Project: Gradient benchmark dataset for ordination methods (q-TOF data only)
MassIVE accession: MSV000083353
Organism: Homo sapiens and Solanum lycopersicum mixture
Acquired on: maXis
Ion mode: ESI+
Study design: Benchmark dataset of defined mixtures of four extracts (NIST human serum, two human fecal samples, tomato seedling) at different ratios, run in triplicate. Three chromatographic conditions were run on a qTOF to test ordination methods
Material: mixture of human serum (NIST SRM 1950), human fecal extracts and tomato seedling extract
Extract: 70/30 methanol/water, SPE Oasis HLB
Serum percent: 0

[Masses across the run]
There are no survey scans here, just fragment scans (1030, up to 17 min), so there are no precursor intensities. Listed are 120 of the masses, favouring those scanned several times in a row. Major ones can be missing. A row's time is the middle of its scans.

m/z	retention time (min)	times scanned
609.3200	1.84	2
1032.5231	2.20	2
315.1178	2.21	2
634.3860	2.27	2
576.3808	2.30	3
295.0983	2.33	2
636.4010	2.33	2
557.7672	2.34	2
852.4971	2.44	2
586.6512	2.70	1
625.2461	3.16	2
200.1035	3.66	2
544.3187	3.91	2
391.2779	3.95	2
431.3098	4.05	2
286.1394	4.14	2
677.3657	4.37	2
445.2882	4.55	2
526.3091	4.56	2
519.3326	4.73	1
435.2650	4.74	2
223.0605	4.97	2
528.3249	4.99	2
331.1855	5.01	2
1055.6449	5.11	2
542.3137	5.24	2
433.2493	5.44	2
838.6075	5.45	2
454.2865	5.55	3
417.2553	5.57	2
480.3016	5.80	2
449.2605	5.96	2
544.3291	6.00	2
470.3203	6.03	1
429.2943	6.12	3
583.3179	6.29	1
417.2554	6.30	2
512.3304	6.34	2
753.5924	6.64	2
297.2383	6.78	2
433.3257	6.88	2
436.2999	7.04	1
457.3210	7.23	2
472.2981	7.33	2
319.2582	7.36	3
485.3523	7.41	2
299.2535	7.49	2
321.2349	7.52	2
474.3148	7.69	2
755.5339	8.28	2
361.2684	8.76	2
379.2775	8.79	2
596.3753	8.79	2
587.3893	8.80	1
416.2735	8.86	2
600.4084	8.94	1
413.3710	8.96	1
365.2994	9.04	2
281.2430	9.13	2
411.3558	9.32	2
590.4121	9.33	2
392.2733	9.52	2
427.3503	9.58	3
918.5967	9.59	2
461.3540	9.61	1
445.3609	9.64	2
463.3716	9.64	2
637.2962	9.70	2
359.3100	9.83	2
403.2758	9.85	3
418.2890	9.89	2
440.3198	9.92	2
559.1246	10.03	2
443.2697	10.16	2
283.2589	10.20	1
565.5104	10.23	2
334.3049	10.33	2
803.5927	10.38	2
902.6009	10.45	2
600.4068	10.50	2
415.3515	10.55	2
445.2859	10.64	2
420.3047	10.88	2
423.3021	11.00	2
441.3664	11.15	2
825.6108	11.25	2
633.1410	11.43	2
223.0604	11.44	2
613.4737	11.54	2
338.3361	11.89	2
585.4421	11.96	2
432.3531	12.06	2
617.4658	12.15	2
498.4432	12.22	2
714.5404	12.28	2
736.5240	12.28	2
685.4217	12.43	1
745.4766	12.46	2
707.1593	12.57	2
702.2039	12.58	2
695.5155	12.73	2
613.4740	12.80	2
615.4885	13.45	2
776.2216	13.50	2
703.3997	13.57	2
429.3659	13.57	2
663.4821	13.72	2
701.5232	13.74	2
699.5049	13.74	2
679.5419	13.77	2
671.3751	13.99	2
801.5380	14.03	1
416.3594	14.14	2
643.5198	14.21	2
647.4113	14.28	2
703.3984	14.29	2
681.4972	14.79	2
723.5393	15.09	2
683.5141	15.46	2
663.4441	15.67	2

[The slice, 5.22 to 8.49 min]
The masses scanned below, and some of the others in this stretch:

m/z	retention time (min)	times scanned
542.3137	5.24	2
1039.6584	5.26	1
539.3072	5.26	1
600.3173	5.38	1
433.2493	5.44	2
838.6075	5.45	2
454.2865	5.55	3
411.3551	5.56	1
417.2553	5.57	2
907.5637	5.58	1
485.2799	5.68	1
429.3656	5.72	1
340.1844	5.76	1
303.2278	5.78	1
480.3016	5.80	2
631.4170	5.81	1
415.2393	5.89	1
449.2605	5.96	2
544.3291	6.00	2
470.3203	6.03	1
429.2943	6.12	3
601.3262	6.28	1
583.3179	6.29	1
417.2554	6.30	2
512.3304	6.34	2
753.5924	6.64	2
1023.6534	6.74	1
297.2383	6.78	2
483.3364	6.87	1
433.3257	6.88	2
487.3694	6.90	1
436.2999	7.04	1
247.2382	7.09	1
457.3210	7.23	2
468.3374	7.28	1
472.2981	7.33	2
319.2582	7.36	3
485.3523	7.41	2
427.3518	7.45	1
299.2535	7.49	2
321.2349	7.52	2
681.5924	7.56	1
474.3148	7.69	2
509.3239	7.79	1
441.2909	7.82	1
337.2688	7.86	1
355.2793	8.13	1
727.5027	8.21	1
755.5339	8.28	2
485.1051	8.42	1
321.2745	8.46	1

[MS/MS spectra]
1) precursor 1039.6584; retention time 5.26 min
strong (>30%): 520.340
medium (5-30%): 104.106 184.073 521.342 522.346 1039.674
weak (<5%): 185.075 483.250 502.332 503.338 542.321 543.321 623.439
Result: Best ion formula, uncertain: C52H101N2O14P2+. Much of the strong signal is not assigned to this ion.

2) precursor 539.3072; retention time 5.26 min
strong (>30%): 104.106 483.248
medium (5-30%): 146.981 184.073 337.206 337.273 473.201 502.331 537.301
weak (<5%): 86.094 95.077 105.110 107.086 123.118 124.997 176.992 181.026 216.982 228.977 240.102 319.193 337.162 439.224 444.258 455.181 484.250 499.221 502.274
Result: Best ion formula, uncertain: C24H48N2O9P+. Another ion of the same compound would help confirm this. (p = 0.76).
Peak formulas, by exact mass: 483.248 C20H40N2O9P+ (loss of C4H8); 184.073 C5H15NO4P+; 104.106 C5H14NO+

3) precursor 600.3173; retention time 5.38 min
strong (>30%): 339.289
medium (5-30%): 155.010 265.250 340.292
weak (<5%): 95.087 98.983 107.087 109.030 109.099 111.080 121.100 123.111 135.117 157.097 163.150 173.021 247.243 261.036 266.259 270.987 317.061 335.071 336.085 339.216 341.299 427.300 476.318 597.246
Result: Tentatively the lipid LPI 18:1 (C27H51O12P, [M+H]+). The selected precursor is its M+1 isotope peak. (p = 0.70)

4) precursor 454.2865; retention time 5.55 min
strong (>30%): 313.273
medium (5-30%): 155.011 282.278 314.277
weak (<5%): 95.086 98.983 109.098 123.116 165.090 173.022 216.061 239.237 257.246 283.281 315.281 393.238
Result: Tentatively the lipid LPE 16:0 (C21H44NO7P, [M+H]+). (p = 0.60).
Peak formulas, by exact mass: 313.273 C19H37O3+; 282.278 C18H36NO+

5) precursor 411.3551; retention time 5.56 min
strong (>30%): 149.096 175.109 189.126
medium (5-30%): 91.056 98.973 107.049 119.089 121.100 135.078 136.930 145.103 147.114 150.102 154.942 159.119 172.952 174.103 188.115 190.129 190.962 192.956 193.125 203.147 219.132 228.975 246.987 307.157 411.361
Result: Likely the lipid FA 18:1 amide of lysine (C24H46N2O3, [M+H]+). (p = 0.76).
Peak formulas, by exact mass: 411.361 C24H47N2O3+ precursor; 189.126 C13H17O+; 175.109 C7H15N2O3+; 149.096 C10H13O+; 147.114 C6H15N2O2+; 145.103 C11H13+; 135.078 C4H11N2O3+; 121.100 C9H13+; 107.049 C7H7O+; 91.056 C7H7+

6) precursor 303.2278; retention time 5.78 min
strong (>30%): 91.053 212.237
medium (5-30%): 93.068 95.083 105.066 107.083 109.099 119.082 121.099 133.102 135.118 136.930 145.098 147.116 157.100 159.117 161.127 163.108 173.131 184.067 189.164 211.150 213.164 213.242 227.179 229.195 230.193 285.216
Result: Composition C20H31O2+; not identified further. Much of the strong signal is not assigned to this ion.

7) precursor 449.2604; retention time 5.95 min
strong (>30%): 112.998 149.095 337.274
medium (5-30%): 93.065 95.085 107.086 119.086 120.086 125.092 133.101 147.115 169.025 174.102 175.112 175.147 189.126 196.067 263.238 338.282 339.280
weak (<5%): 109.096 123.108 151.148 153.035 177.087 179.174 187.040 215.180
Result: Tentatively CCCCCC=CCC=CCCCCCCCC(=O)OCC(O)COP(=O)(O)OC or a related isomer (C22H41O7P, [M+H]+). (p = 0.52).
Ranked candidates for C22H41O7P [M+H]+: CCCCCC=CCC=CCCCCCCCC(=O)OCC(O)COP(=O)(O)OC (0.34); CCCCCC=CCC=CCCCCCCCC(=O)OC(CO)COP(=O)(O)OC (in silico) (0.05); not listed (0.61)
Peak formulas, by exact mass: 337.274 C21H37O3+; 263.238 C18H31O+; 215.180 C16H23+; 189.126 C13H17O+; 187.040 C11H7O3+; 175.147 C13H19+; 175.112 C12H15O+; 169.025 C4H10O5P+; 151.148 C11H19+; 149.095 C10H13O+; 147.115 C11H15+; 133.101 C10H13+; 119.086 C9H11+; 107.086 C8H11+; 95.085 C7H11+

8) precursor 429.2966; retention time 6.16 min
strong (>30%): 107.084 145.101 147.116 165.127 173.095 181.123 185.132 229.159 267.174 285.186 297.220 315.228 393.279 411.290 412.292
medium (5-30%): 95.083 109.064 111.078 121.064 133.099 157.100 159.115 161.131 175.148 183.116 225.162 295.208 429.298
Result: Best ion formula, uncertain: C27H41O4+. This scan alone may not settle the call. (p = 0.79).
Peak formulas, by exact mass: 429.298 C27H41O4+ precursor; 411.290 C27H39O3+ (loss of H2O); 393.279 C27H37O2+ (loss of 2 H2O); 315.228 C21H31O2+; 297.220 C21H29O+; 295.208 C21H27O+; 285.186 C19H25O2+; 267.174 C19H23O+; 229.159 C16H21O+; 225.162 C17H21+; 185.132 C14H17+; 183.116 C14H15+; 181.123 C11H17O2+; 175.148 C13H19+; 173.095 C12H13O+; 165.127 C11H17O+; 161.131 C12H17+; 159.115 C12H15+; 157.100 C12H13+; 147.116 C11H15+; 145.101 C11H13+; 133.099 C10H13+; 121.064 C8H9O+; 109.064 C7H9O+; 107.084 C8H11+

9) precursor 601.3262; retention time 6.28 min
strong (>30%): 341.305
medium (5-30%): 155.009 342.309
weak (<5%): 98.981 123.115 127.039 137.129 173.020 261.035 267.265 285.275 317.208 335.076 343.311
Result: Tentatively the lipid LPI 18:0 (C27H53O12P, [M+H]+). (p = 0.56).
Peak formulas, by exact mass: 341.305 C21H41O3+; 155.009 C3H8O5P+

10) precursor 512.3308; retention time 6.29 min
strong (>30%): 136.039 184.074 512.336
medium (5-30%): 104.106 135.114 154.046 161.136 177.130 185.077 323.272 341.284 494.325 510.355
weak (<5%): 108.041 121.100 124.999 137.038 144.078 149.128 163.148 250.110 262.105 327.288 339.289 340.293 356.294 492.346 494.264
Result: Tentatively the lipid LPC 16:0;O (C24H50NO8P, [M+H]+). This scan alone may not settle the call. (p = 0.73).
Peak formulas, by exact mass: 512.336 C24H51NO8P+ precursor; 494.325 C24H49NO7P+ (loss of H2O); 323.272 C17H40O3P+; 136.039 C7H6NO2+; 124.999 C2H6O4P+; 104.106 C5H14NO+

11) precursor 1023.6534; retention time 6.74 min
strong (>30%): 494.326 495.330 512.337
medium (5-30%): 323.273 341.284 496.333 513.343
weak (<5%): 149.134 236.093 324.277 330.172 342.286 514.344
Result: Best ion formula, uncertain: C62H91N2O10+. (p = 0.90). Class: Steroids and steroid derivatives.
Ranked candidates for C31H45NO5 [2M+H]+: CC(CCC(=O)Nc1ccc(O)c(C(=O)O)c1)C1CCC2C3CCC4CC(O)CCC4(C)C3CCC12C (in silico) (0.19); not listed (0.81)
Peak formulas, by exact mass: 341.284 C24H37O+; 323.273 C24H35+

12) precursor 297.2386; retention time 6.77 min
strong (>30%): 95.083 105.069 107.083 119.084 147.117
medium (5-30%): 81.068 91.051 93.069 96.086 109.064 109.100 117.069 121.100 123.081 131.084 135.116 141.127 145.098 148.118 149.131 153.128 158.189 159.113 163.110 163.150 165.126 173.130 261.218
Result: C18H33O3+; most likely C18H32O3 as [M+H]+. No structure assigned. (p = 0.78).
Peak formulas, by exact mass: 261.218 C18H29O+ (loss of 2 H2O); 165.126 C11H17O+; 163.110 C11H15O+; 153.128 C10H17O+; 149.131 C11H17+; 147.117 C11H15+; 141.127 C9H17O+; 135.116 C10H15+; 131.084 C10H11+; 123.081 C8H11O+; 121.100 C9H13+; 119.084 C9H11+; 117.069 C9H9+; 109.100 C8H13+; 109.064 C7H9O+; 105.069 C8H9+; 93.069 C7H9+; 81.068 C6H9+

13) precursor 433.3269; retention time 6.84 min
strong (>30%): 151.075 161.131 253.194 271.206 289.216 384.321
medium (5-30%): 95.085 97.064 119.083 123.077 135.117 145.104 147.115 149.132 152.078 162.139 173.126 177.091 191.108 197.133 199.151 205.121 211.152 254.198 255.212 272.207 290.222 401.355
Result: C27H45O4+; most likely C27H44O4 as [M+H]+. No structure assigned. (p = 0.90).
Peak formulas, by exact mass: 289.216 C19H29O2+; 271.206 C19H27O+; 255.212 C19H27+; 205.121 C13H17O2+; 197.133 C15H17+; 191.108 C12H15O2+; 177.091 C11H13O2+; 161.131 C12H17+; 151.075 C9H11O2+; 149.132 C11H17+; 147.115 C11H15+; 135.117 C10H15+; 97.064 C6H9O+; 95.085 C7H11+

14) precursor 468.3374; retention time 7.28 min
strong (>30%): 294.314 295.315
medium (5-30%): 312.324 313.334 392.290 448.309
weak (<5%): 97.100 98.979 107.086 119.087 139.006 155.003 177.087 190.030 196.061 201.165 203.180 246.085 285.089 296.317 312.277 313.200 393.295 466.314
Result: Tentatively the lipid LPE O-18:1 (C23H48NO6P, [M+H]+). The selected precursor is its M+2 isotope peak. (p = 0.63)

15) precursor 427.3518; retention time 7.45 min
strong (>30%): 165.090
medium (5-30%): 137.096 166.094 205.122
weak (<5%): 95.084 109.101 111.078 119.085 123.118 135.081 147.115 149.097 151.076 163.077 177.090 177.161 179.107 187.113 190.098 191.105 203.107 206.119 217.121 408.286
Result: C29H47O2+; most likely C29H46O2 as [M+H]+. No structure assigned. (p = 0.75).
Peak formulas, by exact mass: 205.122 C13H17O2+; 165.090 C10H13O2+; 137.096 C9H13O+

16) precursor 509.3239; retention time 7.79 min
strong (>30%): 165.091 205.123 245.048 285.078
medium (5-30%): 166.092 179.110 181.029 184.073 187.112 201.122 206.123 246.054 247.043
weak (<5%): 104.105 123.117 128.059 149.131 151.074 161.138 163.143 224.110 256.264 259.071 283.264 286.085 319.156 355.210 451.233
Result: C29H49O5S+; most likely C29H48O5S as [M+H]+. No structure assigned. (p = 0.86).
Ranked candidates for C29H48O5S [M+H]+: Cc1c(C)c2c(c(C)c1OS(=O)(=O)O)CCC(C)(C=CCC(C)CCCC(C)CCCC(C)C)O2 (in silico) (0.10); not listed (0.90)
Peak formulas, by exact mass: 285.078 C13H17O5S+; 283.264 C18H35O2+; 247.043 C13H11O3S+; 245.048 C10H13O5S+; 187.112 C13H15O+; 179.110 C8H19O2S+; 165.091 C10H13O2+; 123.117 C9H15+

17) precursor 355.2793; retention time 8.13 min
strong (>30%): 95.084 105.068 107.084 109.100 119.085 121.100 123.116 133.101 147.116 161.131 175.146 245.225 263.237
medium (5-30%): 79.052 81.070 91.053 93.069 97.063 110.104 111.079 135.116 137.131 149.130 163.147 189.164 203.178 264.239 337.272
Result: C21H39O4+; most likely C21H38O4 as [M+H]+. No structure assigned. (p = 0.93).
Peak formulas, by exact mass: 337.272 C21H37O3+ (loss of H2O); 263.237 C18H31O+ (loss of C3H8O3); 245.225 C18H29+; 189.164 C14H21+; 175.146 C13H19+; 163.147 C12H19+; 161.131 C12H17+; 147.116 C11H15+; 137.131 C10H17+; 135.116 C10H15+; 133.101 C10H13+; 123.116 C9H15+; 121.100 C9H13+; 119.085 C9H11+; 111.079 C7H11O+; 109.100 C8H13+; 107.084 C8H11+; 105.068 C8H9+; 97.063 C6H9O+; 95.084 C7H11+; 93.069 C7H9+; 91.053 C7H7+; 81.070 C6H9+

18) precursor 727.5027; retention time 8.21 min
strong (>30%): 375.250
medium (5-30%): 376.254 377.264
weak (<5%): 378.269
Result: Best ion formula, uncertain: C42H72NaO8+. (p = 0.69)

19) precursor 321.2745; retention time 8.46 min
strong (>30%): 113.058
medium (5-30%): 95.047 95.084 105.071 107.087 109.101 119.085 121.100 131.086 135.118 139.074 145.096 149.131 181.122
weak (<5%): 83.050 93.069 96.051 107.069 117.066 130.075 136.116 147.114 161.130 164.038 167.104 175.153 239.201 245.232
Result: C21H37O2+; most likely C21H36O2 as [M+H]+. No structure assigned. (p = 0.79).
Peak formulas, by exact mass: 181.122 C11H17O2+; 149.131 C11H17+; 139.074 C8H11O2+; 135.118 C10H15+; 131.086 C10H11+; 121.100 C9H13+; 119.085 C9H11+; 113.058 C6H9O2+; 109.101 C8H13+; 107.087 C8H11+; 105.071 C8H9+; 95.084 C7H11+; 93.069 C7H9+

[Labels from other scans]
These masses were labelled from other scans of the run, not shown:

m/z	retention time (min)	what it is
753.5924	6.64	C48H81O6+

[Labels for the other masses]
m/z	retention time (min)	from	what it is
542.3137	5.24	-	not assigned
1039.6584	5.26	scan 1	tentatively C52H101N2O14P2+ (the spectrum may be mixed)
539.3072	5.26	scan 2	tentatively C24H48N2O9P+
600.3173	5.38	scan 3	perhaps an isotope peak of C27H52O12P+
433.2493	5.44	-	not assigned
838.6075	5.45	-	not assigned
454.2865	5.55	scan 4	tentatively LPE 16:0, C21H44NO7P [M+H]+
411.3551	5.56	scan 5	likely FA 18:1 amide of lysine, C24H46N2O3 [M+H]+
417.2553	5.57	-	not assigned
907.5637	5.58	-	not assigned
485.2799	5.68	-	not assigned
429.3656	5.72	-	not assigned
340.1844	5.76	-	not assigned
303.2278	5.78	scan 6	probably C20H31O2+ (the spectrum may be mixed)
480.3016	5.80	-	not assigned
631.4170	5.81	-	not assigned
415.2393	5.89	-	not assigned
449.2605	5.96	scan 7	tentatively CCCCCC=CCC=CCCCCCCCC(=O)OCC(O)COP(=O)(O)OC or an isomer, C22H41O7P [M+H]+
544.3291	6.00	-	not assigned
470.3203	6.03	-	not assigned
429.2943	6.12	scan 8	tentatively C27H41O4+
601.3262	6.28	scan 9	tentatively LPI 18:0, C27H53O12P [M+H]+
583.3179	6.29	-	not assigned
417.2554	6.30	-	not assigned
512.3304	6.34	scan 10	tentatively LPC 16:0;O, C24H50NO8P [M+H]+
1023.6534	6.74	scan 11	tentatively C62H91N2O10+
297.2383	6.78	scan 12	probably C18H32O3 [M+H]+
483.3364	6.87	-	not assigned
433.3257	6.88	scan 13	probably C27H44O4 [M+H]+
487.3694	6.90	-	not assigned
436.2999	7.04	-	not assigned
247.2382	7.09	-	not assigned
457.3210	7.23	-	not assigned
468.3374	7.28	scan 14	perhaps an isotope peak of C23H49NO6P+
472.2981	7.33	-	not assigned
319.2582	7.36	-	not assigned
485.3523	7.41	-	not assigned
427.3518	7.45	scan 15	probably C29H46O2 [M+H]+
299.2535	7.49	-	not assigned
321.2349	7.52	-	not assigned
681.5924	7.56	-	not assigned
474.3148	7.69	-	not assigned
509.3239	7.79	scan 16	probably C29H48O5S [M+H]+
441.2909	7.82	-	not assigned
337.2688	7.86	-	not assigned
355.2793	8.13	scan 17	probably C21H38O4 [M+H]+
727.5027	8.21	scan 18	tentatively C42H72NaO8+
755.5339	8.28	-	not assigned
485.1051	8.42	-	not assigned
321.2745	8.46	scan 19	probably C21H36O2 [M+H]+